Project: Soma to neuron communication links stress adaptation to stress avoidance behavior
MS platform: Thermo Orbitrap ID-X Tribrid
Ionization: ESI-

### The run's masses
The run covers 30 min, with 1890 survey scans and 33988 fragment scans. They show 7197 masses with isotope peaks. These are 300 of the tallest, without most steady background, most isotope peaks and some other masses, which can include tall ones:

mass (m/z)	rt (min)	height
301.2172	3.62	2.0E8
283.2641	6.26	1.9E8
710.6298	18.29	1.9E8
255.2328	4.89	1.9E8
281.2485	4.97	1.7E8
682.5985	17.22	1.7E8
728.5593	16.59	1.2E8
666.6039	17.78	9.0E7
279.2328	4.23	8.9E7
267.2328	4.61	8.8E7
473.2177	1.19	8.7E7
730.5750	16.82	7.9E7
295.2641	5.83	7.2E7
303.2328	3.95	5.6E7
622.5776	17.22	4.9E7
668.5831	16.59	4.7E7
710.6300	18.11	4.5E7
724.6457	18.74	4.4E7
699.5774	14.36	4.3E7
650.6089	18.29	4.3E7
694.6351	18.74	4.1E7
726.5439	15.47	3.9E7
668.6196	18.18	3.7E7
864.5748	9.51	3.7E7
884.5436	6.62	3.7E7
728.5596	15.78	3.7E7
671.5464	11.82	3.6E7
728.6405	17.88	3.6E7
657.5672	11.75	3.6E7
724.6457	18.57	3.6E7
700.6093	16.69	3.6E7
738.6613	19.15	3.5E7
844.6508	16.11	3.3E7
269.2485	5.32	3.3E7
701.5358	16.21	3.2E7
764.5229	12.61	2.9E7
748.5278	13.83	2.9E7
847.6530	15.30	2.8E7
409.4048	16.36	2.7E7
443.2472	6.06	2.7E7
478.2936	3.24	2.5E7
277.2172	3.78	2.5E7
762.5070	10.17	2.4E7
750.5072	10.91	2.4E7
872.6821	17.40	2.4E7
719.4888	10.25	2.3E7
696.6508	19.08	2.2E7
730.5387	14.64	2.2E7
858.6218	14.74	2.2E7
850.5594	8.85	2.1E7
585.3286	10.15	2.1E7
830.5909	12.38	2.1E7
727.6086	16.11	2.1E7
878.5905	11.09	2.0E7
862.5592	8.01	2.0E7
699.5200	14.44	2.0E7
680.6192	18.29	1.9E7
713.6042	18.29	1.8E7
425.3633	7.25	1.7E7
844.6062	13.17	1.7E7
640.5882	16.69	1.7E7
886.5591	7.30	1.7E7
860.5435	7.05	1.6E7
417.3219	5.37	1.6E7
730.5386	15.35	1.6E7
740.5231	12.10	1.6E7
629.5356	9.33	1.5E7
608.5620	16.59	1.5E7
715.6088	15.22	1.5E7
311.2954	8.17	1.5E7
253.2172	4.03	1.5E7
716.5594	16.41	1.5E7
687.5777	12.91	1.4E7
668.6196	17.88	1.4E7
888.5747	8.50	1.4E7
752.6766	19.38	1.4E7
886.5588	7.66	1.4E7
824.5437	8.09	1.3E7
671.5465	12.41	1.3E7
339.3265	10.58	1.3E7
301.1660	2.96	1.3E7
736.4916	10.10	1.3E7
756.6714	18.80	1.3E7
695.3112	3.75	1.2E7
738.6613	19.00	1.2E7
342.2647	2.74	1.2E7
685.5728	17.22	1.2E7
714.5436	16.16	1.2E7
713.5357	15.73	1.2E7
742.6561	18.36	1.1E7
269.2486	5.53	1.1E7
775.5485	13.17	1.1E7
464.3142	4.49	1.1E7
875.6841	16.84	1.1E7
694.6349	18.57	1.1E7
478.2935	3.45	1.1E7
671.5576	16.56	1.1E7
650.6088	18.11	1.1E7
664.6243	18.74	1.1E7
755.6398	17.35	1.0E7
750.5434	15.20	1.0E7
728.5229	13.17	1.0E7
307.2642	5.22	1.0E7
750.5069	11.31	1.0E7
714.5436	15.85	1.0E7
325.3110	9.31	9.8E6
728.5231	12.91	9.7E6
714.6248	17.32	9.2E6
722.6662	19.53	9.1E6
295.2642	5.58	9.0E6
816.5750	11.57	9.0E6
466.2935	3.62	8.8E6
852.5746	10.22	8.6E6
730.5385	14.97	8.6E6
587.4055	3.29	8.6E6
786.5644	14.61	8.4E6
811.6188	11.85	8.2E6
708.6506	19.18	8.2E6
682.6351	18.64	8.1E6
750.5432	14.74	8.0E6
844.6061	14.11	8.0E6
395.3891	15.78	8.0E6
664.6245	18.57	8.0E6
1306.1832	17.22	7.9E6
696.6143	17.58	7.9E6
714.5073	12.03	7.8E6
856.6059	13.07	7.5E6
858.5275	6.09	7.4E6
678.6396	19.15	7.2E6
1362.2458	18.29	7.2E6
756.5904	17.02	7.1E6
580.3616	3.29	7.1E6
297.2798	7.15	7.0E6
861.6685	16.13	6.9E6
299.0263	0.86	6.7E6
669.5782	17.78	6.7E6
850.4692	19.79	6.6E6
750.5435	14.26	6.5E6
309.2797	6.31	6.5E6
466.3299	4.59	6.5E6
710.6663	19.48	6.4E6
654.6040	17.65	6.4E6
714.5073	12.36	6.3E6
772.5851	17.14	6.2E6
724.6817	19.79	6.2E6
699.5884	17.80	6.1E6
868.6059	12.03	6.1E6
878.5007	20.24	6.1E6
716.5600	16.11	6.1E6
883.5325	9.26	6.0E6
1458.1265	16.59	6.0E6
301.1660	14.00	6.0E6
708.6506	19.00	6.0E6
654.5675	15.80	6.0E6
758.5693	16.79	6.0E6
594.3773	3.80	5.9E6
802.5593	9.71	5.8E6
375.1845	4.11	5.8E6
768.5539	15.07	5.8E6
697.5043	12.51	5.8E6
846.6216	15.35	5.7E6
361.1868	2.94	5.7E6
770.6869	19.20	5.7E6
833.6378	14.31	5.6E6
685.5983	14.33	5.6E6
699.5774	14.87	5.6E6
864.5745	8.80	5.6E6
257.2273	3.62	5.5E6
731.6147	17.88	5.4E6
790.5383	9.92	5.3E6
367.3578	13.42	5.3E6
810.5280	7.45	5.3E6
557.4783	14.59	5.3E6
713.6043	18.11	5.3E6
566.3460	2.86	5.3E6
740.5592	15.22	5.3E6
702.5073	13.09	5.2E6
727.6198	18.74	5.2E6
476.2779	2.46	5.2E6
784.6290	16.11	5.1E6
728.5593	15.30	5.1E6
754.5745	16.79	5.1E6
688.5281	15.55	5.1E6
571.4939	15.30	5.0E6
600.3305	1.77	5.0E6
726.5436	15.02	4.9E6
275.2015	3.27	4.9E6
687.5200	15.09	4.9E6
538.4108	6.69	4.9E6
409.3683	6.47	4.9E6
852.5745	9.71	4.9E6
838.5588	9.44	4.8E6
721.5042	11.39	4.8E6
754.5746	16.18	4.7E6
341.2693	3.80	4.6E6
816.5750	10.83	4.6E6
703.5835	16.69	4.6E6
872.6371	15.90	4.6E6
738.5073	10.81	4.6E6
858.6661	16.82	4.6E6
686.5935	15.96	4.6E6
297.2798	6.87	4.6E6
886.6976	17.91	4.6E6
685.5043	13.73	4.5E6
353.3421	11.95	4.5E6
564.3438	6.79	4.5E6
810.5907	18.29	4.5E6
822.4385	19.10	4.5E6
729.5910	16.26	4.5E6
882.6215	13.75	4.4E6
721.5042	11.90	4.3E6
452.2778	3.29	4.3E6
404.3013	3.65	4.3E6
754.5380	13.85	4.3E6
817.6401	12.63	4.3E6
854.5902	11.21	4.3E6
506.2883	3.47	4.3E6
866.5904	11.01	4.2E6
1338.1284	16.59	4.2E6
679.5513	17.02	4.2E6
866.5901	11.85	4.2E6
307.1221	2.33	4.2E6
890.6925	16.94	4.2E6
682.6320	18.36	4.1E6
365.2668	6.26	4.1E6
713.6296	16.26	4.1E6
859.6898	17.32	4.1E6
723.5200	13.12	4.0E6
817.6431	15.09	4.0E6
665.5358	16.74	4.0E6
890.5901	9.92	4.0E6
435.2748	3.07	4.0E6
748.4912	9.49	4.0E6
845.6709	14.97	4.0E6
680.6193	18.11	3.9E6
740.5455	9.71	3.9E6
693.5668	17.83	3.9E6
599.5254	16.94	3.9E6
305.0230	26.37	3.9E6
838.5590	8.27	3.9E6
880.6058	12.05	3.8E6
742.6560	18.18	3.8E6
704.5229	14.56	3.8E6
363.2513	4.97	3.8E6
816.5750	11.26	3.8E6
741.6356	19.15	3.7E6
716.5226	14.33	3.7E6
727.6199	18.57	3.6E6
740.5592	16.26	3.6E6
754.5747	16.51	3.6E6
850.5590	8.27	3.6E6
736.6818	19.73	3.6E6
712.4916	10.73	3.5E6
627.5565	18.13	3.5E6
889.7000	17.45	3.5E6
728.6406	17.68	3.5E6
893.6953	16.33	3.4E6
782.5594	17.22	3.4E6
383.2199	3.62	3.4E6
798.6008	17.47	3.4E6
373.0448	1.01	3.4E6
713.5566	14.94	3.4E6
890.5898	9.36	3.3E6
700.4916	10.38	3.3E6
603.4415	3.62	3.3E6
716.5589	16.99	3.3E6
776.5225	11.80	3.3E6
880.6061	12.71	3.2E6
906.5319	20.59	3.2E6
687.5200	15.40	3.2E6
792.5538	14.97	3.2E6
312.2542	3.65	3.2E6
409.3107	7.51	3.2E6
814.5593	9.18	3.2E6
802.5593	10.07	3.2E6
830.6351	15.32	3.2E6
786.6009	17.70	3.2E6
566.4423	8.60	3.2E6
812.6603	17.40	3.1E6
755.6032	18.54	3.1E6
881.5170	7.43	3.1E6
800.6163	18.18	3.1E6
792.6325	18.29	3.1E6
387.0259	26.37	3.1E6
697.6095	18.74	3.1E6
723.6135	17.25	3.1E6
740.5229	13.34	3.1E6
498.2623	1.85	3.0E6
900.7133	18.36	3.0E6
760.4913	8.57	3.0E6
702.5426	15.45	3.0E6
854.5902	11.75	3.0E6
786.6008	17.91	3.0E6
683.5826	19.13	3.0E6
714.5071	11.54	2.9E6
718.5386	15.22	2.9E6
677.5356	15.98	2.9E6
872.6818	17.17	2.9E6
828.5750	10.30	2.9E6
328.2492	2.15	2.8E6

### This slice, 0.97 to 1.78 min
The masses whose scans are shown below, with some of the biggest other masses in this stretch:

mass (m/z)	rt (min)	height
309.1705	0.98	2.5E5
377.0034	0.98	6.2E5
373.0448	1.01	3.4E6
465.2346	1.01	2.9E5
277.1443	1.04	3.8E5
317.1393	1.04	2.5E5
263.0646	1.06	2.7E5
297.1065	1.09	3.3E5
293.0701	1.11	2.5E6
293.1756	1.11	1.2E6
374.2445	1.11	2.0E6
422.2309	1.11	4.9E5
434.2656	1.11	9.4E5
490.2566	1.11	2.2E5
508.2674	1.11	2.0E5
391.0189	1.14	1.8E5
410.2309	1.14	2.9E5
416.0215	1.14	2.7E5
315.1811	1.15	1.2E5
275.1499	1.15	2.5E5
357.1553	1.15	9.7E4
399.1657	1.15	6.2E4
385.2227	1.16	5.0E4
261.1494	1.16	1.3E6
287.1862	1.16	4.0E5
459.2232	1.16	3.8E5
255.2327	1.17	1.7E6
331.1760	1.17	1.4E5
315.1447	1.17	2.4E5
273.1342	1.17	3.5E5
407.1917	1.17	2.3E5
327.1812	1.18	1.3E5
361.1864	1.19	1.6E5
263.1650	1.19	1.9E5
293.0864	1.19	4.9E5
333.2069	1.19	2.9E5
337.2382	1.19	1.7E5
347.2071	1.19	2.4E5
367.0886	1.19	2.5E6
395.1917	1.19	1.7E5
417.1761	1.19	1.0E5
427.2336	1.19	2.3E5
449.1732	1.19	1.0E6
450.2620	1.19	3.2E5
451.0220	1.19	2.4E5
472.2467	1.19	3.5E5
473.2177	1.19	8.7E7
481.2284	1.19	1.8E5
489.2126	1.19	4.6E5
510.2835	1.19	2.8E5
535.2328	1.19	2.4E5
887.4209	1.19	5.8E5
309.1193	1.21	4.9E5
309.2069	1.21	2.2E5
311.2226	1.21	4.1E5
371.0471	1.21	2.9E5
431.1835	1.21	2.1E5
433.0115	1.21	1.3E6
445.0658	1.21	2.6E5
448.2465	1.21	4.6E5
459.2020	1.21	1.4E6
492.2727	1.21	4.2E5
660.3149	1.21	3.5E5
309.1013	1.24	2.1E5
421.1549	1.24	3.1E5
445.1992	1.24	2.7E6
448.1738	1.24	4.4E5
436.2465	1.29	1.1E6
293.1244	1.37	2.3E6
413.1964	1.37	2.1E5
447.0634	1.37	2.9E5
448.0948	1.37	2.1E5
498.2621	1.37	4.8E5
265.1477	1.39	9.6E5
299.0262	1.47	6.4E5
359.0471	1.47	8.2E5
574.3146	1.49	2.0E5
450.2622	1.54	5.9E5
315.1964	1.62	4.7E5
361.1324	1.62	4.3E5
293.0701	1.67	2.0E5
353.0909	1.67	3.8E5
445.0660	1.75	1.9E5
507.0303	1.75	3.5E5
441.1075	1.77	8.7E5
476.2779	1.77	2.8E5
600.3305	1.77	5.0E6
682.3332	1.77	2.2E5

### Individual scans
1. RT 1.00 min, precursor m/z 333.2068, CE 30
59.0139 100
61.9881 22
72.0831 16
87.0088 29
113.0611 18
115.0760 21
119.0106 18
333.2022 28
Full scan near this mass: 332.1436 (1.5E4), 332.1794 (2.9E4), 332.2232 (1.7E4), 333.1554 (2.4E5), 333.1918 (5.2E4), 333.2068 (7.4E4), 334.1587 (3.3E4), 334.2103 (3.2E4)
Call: Ion formula C20H29O4-; adduct and structure open. (p = 0.98).
Annotated peaks:
  59.0139 C2H3O2-
  87.0088 C3H3O3-
  113.0611 C6H9O2-
  115.0760 C6H11O2-

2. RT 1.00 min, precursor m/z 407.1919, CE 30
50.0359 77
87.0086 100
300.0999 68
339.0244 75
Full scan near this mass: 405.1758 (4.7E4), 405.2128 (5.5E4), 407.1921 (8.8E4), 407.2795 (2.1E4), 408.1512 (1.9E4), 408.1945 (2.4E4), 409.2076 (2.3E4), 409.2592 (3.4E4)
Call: Best ion formula, uncertain: C18H31O10-.

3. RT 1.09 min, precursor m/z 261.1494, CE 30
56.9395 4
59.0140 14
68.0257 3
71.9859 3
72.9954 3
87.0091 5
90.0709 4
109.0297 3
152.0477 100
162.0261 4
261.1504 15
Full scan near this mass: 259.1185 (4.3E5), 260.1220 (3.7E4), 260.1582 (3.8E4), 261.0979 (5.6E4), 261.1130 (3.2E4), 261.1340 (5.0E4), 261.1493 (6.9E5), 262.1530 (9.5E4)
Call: Ion formula C16H21O3-; adduct and structure open. (p = 0.94).
Annotated peaks:
  59.0140 C2H3O2-
  87.0091 C3H3O3-
  152.0477 C8H8O3-•
  261.1504 C16H21O3- (precursor)

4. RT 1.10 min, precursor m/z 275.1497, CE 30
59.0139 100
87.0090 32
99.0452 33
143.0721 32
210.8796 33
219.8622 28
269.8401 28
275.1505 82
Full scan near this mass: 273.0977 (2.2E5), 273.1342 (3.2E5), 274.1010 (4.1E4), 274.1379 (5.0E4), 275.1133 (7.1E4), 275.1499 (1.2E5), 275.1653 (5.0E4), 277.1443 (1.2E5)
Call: Ion formula C13H23O6-; adduct and structure open. (p = 0.99).
Annotated peaks:
  59.0139 C2H3O2-
  87.0090 C3H3O3-
  99.0452 C5H7O2-
  143.0721 C7H11O3-
  275.1505 C13H23O6- (precursor)

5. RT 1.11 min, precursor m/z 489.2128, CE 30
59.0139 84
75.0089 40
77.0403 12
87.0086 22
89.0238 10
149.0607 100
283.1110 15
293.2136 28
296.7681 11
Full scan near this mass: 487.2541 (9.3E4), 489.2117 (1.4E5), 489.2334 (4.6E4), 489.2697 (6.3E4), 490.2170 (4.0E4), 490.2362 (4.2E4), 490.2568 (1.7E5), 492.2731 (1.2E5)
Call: Best ion formula, uncertain: C26H33O9-. A better scan would help confirm this. (p = 0.83).
Annotated peaks:
  59.0139 C2H3O2-
  75.0089 C2H3O3-
  77.0403 C6H5-
  87.0086 C3H3O3-
  89.0238 C3H5O3-
  149.0607 C9H9O2-

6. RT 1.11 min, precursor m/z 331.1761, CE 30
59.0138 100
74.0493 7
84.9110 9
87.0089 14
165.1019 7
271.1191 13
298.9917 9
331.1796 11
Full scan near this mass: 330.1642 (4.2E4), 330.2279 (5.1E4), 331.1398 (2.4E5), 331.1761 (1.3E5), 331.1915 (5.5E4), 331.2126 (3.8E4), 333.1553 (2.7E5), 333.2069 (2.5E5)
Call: Ion formula C16H27O7-; adduct and structure open. (p = 0.98).
Annotated peaks:
  59.0138 C2H3O2-
  87.0089 C3H3O3-
  271.1191 C13H19O6- (C3H8O lost)
  331.1796 C16H27O7- (precursor)

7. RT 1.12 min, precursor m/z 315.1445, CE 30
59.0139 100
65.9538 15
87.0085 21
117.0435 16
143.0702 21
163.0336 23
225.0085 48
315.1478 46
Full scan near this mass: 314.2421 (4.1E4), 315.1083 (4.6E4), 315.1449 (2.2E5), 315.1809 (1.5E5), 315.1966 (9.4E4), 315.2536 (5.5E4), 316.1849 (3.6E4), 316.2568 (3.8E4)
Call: Best ion formula, uncertain: C15H23O7-. A better scan would help confirm this. The spectrum may be mixed.

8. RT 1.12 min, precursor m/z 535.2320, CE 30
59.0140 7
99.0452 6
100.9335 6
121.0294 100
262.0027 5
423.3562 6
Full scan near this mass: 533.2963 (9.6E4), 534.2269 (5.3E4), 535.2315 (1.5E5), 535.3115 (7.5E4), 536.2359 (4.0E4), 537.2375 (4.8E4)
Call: Ranked ion formulas (unconfirmed): C31H35O8- 0.11; C26H36ClN4O6- 0.10. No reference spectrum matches.

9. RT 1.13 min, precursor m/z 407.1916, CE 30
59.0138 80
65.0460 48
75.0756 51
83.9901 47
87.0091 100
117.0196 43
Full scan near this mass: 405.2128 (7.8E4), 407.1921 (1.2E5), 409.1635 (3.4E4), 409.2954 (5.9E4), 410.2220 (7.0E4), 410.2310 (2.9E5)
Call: Best ion formula, uncertain: C18H31O10-. (p = 0.59).
Annotated peaks:
  59.0138 C2H3O2-
  87.0091 C3H3O3-
  117.0196 C4H5O4-

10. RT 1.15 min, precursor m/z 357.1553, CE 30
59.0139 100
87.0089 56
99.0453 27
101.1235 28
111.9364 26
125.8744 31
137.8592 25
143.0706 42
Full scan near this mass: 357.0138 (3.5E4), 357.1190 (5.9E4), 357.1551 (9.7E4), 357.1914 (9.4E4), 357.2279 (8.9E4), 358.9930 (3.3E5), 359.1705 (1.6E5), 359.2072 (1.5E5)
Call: Ion formula C17H25O8-; adduct and structure open. (p = 0.96).
Annotated peaks:
  59.0139 C2H3O2-
  87.0089 C3H3O3-
  99.0453 C5H7O2-
  143.0706 C7H11O3-

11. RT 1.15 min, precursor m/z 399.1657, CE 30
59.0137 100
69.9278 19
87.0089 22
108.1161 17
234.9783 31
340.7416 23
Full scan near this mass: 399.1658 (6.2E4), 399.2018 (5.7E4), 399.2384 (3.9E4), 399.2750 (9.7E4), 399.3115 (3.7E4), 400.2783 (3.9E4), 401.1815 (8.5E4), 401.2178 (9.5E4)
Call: Best ion formula, uncertain: C19H27O9-. (p = 0.50) The spectrum may be mixed.
Annotated peaks:
  59.0137 C2H3O2-
  87.0089 C3H3O3-

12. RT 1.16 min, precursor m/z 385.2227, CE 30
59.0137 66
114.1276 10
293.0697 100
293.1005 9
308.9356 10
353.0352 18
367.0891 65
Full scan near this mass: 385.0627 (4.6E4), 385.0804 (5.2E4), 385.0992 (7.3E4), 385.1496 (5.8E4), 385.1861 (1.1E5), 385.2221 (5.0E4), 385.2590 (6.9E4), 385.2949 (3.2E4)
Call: Ion formula C20H33O7-; adduct and structure open. Another ion of the same compound would help confirm this. Much of the strong signal is not assigned to this ion. The spectrum may be mixed.

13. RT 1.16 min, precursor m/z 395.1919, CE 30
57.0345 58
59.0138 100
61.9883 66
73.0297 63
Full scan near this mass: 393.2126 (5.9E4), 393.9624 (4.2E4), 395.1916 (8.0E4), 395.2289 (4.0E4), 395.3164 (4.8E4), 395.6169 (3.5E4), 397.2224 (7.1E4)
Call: Ion formula C17H31O10-; adduct and structure open. A better scan would help confirm this. (p = 0.91) The spectrum may be mixed.
Annotated peaks:
  57.0345 C3H5O-
  59.0138 C2H3O2-
  73.0297 C3H5O2-

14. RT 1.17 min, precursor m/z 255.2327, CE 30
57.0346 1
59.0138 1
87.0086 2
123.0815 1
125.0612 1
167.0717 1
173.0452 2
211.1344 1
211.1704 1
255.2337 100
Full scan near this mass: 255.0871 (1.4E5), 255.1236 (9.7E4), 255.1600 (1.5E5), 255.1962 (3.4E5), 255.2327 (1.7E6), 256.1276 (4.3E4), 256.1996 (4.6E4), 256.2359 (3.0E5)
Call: Ion C16H31O2-, likely [M-H]- of C16H32O2; structure open.

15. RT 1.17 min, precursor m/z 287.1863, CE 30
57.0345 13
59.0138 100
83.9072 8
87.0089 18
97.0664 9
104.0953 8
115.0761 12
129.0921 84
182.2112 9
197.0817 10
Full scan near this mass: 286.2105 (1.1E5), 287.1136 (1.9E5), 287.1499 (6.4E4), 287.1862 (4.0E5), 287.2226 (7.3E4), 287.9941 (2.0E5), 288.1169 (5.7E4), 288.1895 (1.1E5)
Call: Best ion formula, uncertain: C15H27O5-. (p = 0.62).
Annotated peaks:
  57.0345 C3H5O-
  59.0138 C2H3O2-
  87.0089 C3H3O3-
  97.0664 C6H9O-
  115.0761 C6H11O2-
  129.0921 C7H13O2-

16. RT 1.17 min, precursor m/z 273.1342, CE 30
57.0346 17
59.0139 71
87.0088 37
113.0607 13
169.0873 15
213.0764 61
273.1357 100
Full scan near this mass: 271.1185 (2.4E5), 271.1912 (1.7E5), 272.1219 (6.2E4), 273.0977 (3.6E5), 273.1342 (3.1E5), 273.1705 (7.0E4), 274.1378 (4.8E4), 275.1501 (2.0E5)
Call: Ion formula C13H21O6-; adduct and structure open. (p = 1.00).
Annotated peaks:
  57.0346 C3H5O-
  59.0139 C2H3O2-
  87.0088 C3H3O3-
  113.0607 C6H9O2-
  169.0873 C9H13O3-
  213.0764 C10H13O5- (C3H8O lost)
  273.1357 C13H21O6- (precursor)

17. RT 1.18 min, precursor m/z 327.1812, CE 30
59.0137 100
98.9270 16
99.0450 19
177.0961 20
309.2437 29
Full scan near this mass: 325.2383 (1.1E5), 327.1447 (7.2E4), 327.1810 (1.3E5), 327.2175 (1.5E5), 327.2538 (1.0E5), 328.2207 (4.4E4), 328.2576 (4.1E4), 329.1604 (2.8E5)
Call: Best ion formula, uncertain: C17H27O6-. (p = 0.85) The spectrum may be mixed.
Annotated peaks:
  59.0137 C2H3O2-
  99.0450 C5H7O2-

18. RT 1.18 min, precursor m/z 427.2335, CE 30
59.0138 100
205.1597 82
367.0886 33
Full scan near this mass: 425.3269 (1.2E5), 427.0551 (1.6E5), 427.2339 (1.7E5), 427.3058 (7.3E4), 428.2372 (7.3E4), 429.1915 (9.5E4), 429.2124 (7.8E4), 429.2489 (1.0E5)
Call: Ion formula C22H35O8-; adduct and structure open. A better scan would help confirm this. (p = 0.95) The spectrum may be mixed.
Annotated peaks:
  59.0138 C2H3O2-
  205.1597 C14H21O-

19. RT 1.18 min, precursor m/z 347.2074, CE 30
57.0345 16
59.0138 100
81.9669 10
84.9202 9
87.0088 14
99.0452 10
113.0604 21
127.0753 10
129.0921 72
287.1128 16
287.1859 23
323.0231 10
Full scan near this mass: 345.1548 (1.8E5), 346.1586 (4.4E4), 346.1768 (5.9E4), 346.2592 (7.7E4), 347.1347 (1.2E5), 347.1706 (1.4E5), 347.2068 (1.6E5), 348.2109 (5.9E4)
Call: Ion formula C17H31O7-; adduct and structure open. (p = 0.99).
Annotated peaks:
  57.0345 C3H5O-
  59.0138 C2H3O2-
  87.0088 C3H3O3-
  99.0452 C5H7O2-
  113.0604 C6H9O2-
  129.0921 C7H13O2-
  287.1859 C15H27O5- (C2H4O2 lost)

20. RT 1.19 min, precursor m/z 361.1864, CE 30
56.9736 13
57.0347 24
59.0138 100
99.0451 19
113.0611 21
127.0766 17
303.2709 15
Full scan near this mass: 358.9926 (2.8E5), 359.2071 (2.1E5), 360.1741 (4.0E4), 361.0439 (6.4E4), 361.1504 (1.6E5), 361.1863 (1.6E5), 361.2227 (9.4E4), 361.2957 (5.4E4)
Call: Ion formula C17H29O8-; adduct and structure open. (p = 1.00).
Annotated peaks:
  57.0347 C3H5O-
  59.0138 C2H3O2-
  99.0451 C5H7O2-
  113.0611 C6H9O2-
  127.0766 C7H11O2-

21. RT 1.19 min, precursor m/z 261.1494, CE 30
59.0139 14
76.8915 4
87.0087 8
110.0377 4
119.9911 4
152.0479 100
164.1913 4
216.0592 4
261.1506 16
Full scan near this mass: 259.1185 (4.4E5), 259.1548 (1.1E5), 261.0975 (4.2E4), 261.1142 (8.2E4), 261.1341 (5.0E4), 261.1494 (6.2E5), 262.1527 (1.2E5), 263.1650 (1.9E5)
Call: Ion formula C16H21O3-; adduct and structure open. (p = 0.94).
Annotated peaks:
  59.0139 C2H3O2-
  87.0087 C3H3O3-
  152.0479 C8H8O3-•
  261.1506 C16H21O3- (precursor)

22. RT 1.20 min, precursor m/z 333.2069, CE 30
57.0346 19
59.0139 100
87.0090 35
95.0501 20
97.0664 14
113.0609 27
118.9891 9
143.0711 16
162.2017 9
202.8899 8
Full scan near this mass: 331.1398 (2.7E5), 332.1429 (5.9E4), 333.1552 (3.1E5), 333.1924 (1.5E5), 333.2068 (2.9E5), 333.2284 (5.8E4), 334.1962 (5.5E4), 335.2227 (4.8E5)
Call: Ion formula C20H29O4-; adduct and structure open. (p = 0.99).
Annotated peaks:
  57.0346 C3H5O-
  59.0139 C2H3O2-
  87.0090 C3H3O3-
  95.0501 C6H7O-
  97.0664 C6H9O-
  113.0609 C6H9O2-
  143.0711 C7H11O3-

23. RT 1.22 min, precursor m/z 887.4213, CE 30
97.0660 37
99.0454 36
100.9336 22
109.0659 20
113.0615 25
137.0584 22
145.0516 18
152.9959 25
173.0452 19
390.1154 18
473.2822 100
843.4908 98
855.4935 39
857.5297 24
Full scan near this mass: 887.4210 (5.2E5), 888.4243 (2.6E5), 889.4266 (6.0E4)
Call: No confident formula. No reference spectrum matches.

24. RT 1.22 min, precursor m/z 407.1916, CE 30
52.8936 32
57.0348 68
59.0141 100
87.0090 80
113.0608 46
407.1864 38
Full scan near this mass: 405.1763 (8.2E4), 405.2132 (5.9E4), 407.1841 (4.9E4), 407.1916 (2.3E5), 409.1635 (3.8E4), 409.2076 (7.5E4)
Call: Best ion formula, uncertain: C18H31O10-. (p = 0.57).
Annotated peaks:
  57.0348 C3H5O-
  59.0141 C2H3O2-
  87.0090 C3H3O3-
  113.0608 C6H9O2-

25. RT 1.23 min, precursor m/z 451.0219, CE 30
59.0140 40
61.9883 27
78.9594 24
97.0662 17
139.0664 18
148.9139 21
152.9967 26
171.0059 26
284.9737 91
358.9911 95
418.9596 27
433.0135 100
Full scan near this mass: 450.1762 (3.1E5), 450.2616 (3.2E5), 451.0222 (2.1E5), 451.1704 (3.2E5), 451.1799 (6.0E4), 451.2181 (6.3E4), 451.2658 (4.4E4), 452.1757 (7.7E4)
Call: No confident formula. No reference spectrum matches. The spectrum may be mixed.

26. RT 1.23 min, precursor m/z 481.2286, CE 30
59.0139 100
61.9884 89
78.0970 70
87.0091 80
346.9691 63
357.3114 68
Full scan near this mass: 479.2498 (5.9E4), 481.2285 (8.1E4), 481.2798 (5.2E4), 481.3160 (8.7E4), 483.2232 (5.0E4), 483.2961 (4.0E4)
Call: Best ion formula, uncertain: C21H37O12-. Another ion of the same compound would help confirm this. Much of the strong signal is not assigned to this ion. The spectrum may be mixed.

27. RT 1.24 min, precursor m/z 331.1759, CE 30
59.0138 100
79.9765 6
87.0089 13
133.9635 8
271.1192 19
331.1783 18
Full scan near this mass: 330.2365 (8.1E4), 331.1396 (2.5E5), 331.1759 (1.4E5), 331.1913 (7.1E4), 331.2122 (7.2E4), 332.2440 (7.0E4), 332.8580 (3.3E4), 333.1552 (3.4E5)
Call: Ion formula C16H27O7-; adduct and structure open. (p = 0.98).
Annotated peaks:
  59.0138 C2H3O2-
  87.0089 C3H3O3-
  271.1192 C13H19O6- (C3H8O lost)
  331.1783 C16H27O7- (precursor)

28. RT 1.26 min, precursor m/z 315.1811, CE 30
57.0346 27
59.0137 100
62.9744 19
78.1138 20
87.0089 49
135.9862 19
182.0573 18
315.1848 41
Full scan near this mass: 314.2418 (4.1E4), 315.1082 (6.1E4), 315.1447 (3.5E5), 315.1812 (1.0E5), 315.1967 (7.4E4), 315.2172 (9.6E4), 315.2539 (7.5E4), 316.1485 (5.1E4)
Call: Ion formula C16H27O6-; adduct and structure open. (p = 0.99).
Annotated peaks:
  57.0346 C3H5O-
  59.0137 C2H3O2-
  87.0089 C3H3O3-
  315.1848 C16H27O6- (precursor)

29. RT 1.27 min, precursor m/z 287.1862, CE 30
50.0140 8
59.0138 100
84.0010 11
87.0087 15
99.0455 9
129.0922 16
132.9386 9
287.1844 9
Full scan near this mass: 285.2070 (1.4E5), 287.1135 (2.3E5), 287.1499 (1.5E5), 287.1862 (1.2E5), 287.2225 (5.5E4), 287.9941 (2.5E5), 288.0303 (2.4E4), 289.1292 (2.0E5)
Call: Ion formula C15H27O5-; adduct and structure open. (p = 0.98).
Annotated peaks:
  59.0138 C2H3O2-
  87.0087 C3H3O3-
  99.0455 C5H7O2-
  129.0922 C7H13O2-
  287.1844 C15H27O5- (precursor)

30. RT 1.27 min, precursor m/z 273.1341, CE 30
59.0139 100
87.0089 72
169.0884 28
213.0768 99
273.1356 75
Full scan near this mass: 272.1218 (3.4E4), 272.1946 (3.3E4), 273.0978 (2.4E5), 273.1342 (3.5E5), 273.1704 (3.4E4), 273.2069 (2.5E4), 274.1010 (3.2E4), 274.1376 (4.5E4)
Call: Ion formula C13H21O6-; adduct and structure open. (p = 1.00).
Annotated peaks:
  59.0139 C2H3O2-
  87.0089 C3H3O3-
  213.0768 C10H13O5- (C3H8O lost)
  273.1356 C13H21O6- (precursor)

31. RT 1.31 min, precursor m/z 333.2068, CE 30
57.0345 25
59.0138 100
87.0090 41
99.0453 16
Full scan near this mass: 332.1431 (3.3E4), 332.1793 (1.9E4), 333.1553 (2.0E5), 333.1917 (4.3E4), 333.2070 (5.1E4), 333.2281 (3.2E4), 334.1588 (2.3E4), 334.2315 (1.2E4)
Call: Ion formula C20H29O4-; adduct and structure open. (p = 0.99).
Annotated peaks:
  57.0345 C3H5O-
  59.0138 C2H3O2-
  87.0090 C3H3O3-
  99.0453 C5H7O2-

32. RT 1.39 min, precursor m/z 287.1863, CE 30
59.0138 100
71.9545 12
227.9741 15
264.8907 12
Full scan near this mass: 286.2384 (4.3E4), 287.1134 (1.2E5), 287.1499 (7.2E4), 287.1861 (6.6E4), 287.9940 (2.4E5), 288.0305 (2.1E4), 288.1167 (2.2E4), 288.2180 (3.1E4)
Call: Ion C15H27O5-, likely [M-H]- of C15H28O5; structure open. (p = 0.73) The spectrum may be mixed.
Annotated peaks:
  59.0138 C2H3O2-

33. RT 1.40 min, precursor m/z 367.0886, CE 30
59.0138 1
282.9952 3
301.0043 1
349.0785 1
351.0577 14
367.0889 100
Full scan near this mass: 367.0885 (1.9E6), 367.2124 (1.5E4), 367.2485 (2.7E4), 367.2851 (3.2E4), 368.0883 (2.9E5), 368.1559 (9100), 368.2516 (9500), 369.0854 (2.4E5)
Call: Likely metal adduct ion. (p = 0.60)

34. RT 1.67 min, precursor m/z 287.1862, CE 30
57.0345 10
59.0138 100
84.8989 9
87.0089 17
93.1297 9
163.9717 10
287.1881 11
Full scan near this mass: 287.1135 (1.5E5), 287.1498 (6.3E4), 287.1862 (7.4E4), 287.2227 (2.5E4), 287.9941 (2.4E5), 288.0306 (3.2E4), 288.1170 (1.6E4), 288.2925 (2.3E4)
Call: Ion formula C15H27O5-; adduct and structure open. (p = 0.99).
Annotated peaks:
  57.0345 C3H5O-
  59.0138 C2H3O2-
  87.0089 C3H3O3-
  287.1881 C15H27O5- (precursor)

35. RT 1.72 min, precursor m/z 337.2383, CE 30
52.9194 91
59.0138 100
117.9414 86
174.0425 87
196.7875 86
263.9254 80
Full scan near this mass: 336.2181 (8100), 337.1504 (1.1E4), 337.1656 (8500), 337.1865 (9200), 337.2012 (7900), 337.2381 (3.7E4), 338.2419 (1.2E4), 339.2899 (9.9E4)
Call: Best ion formula, uncertain: C20H33O4-. Much of the strong signal is not assigned to this ion.

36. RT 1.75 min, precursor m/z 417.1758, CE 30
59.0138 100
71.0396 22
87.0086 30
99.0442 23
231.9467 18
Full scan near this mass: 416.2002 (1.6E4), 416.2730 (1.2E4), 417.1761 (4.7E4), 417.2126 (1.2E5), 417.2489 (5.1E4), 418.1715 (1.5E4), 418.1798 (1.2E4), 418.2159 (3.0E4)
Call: Ion formula C19H29O10-; adduct and structure open. (p = 0.97).
Annotated peaks:
  59.0138 C2H3O2-
  87.0086 C3H3O3-
  99.0442 C5H7O2-

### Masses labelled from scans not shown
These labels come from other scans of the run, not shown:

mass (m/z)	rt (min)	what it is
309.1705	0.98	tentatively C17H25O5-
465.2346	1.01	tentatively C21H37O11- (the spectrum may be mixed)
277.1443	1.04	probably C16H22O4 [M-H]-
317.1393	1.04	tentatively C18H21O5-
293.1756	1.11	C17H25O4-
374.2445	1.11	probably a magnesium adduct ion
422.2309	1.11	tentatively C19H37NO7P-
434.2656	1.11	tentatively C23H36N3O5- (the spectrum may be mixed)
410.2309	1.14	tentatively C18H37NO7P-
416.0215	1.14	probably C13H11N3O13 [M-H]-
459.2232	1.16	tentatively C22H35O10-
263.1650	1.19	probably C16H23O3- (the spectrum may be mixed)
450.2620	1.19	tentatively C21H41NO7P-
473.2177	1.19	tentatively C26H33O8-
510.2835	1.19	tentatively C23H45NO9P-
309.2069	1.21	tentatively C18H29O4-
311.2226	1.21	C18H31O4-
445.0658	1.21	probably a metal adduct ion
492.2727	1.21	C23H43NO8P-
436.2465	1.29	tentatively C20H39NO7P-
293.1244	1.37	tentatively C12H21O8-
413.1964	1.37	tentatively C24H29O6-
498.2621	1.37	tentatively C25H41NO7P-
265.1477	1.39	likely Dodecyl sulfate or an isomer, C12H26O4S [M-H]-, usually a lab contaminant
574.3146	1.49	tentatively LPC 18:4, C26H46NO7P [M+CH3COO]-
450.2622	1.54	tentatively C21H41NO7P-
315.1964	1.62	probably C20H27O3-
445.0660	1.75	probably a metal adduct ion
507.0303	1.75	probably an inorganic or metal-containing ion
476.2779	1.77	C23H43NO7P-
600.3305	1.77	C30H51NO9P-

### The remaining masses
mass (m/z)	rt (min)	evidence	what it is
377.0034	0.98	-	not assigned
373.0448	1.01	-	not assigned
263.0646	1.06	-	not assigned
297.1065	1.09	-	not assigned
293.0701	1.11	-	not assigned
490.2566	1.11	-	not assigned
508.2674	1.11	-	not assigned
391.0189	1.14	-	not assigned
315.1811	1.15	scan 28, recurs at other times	C16H27O6- (perhaps background, or a peak's tail)
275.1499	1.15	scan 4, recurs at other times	C13H23O6- (perhaps background, or a peak's tail)
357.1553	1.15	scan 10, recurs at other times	C17H25O8- (perhaps background, or a peak's tail)
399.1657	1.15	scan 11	tentatively C19H27O9- (the spectrum may be mixed)
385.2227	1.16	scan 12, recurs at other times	probably C20H33O7- (the spectrum may be mixed) (perhaps background, or a peak's tail)
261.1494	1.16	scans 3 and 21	C16H21O3-
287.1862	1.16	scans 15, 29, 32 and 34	probably C15H28O5 [M-H]- (the spectrum may be mixed)
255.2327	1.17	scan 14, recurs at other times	probably C16H32O2 [M-H]- (perhaps background, or a peak's tail)
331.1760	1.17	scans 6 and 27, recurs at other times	C16H27O7- (perhaps background, or a peak's tail)
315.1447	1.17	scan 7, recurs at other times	tentatively C15H23O7- (the spectrum may be mixed) (perhaps background, or a peak's tail)
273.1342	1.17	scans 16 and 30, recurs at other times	C13H21O6- (perhaps background, or a peak's tail)
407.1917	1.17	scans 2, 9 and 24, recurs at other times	tentatively C18H31O10- (perhaps background, or a peak's tail)
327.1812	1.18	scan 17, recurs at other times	tentatively C17H27O6- (the spectrum may be mixed) (perhaps background, or a peak's tail)
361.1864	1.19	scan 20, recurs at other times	C17H29O8- (perhaps background, or a peak's tail)
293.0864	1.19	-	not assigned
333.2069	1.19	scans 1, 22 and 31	C20H29O4-
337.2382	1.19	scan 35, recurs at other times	tentatively C20H33O4- (the spectrum may be mixed) (perhaps background, or a peak's tail)
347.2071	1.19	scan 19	C17H31O7-
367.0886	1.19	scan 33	probably a metal adduct ion
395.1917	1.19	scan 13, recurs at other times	probably C17H31O10- (the spectrum may be mixed) (perhaps background, or a peak's tail)
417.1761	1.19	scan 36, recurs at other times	C19H29O10- (perhaps background, or a peak's tail)
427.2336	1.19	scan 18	probably C22H35O8- (the spectrum may be mixed)
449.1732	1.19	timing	probably [M+Cl]- of the molecule that gives 473.2177 (tentatively C24H30O6)
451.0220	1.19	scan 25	not assigned
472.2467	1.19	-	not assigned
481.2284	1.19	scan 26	tentatively C21H37O12- (the spectrum may be mixed)
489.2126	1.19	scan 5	tentatively C26H33O9-
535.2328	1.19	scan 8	not assigned
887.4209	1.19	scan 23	not assigned
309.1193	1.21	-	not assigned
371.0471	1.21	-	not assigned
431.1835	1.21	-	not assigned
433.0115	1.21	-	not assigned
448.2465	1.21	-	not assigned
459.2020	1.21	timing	probably [M+HCOO]- of the molecule that gives 473.2177 (tentatively C24H30O6)
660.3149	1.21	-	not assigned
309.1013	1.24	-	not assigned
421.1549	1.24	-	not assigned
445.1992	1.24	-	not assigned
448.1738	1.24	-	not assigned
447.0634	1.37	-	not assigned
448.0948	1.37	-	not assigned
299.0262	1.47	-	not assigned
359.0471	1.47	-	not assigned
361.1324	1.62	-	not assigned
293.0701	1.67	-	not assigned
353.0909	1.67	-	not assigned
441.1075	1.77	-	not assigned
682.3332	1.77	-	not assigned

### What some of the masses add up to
- At 1.19 min, 3 masses probably come from one molecule, C24H30O6: 473.2177 [M+CH3COO]-, 459.2020 [M+HCOO]- and 449.1732 [M+Cl]-.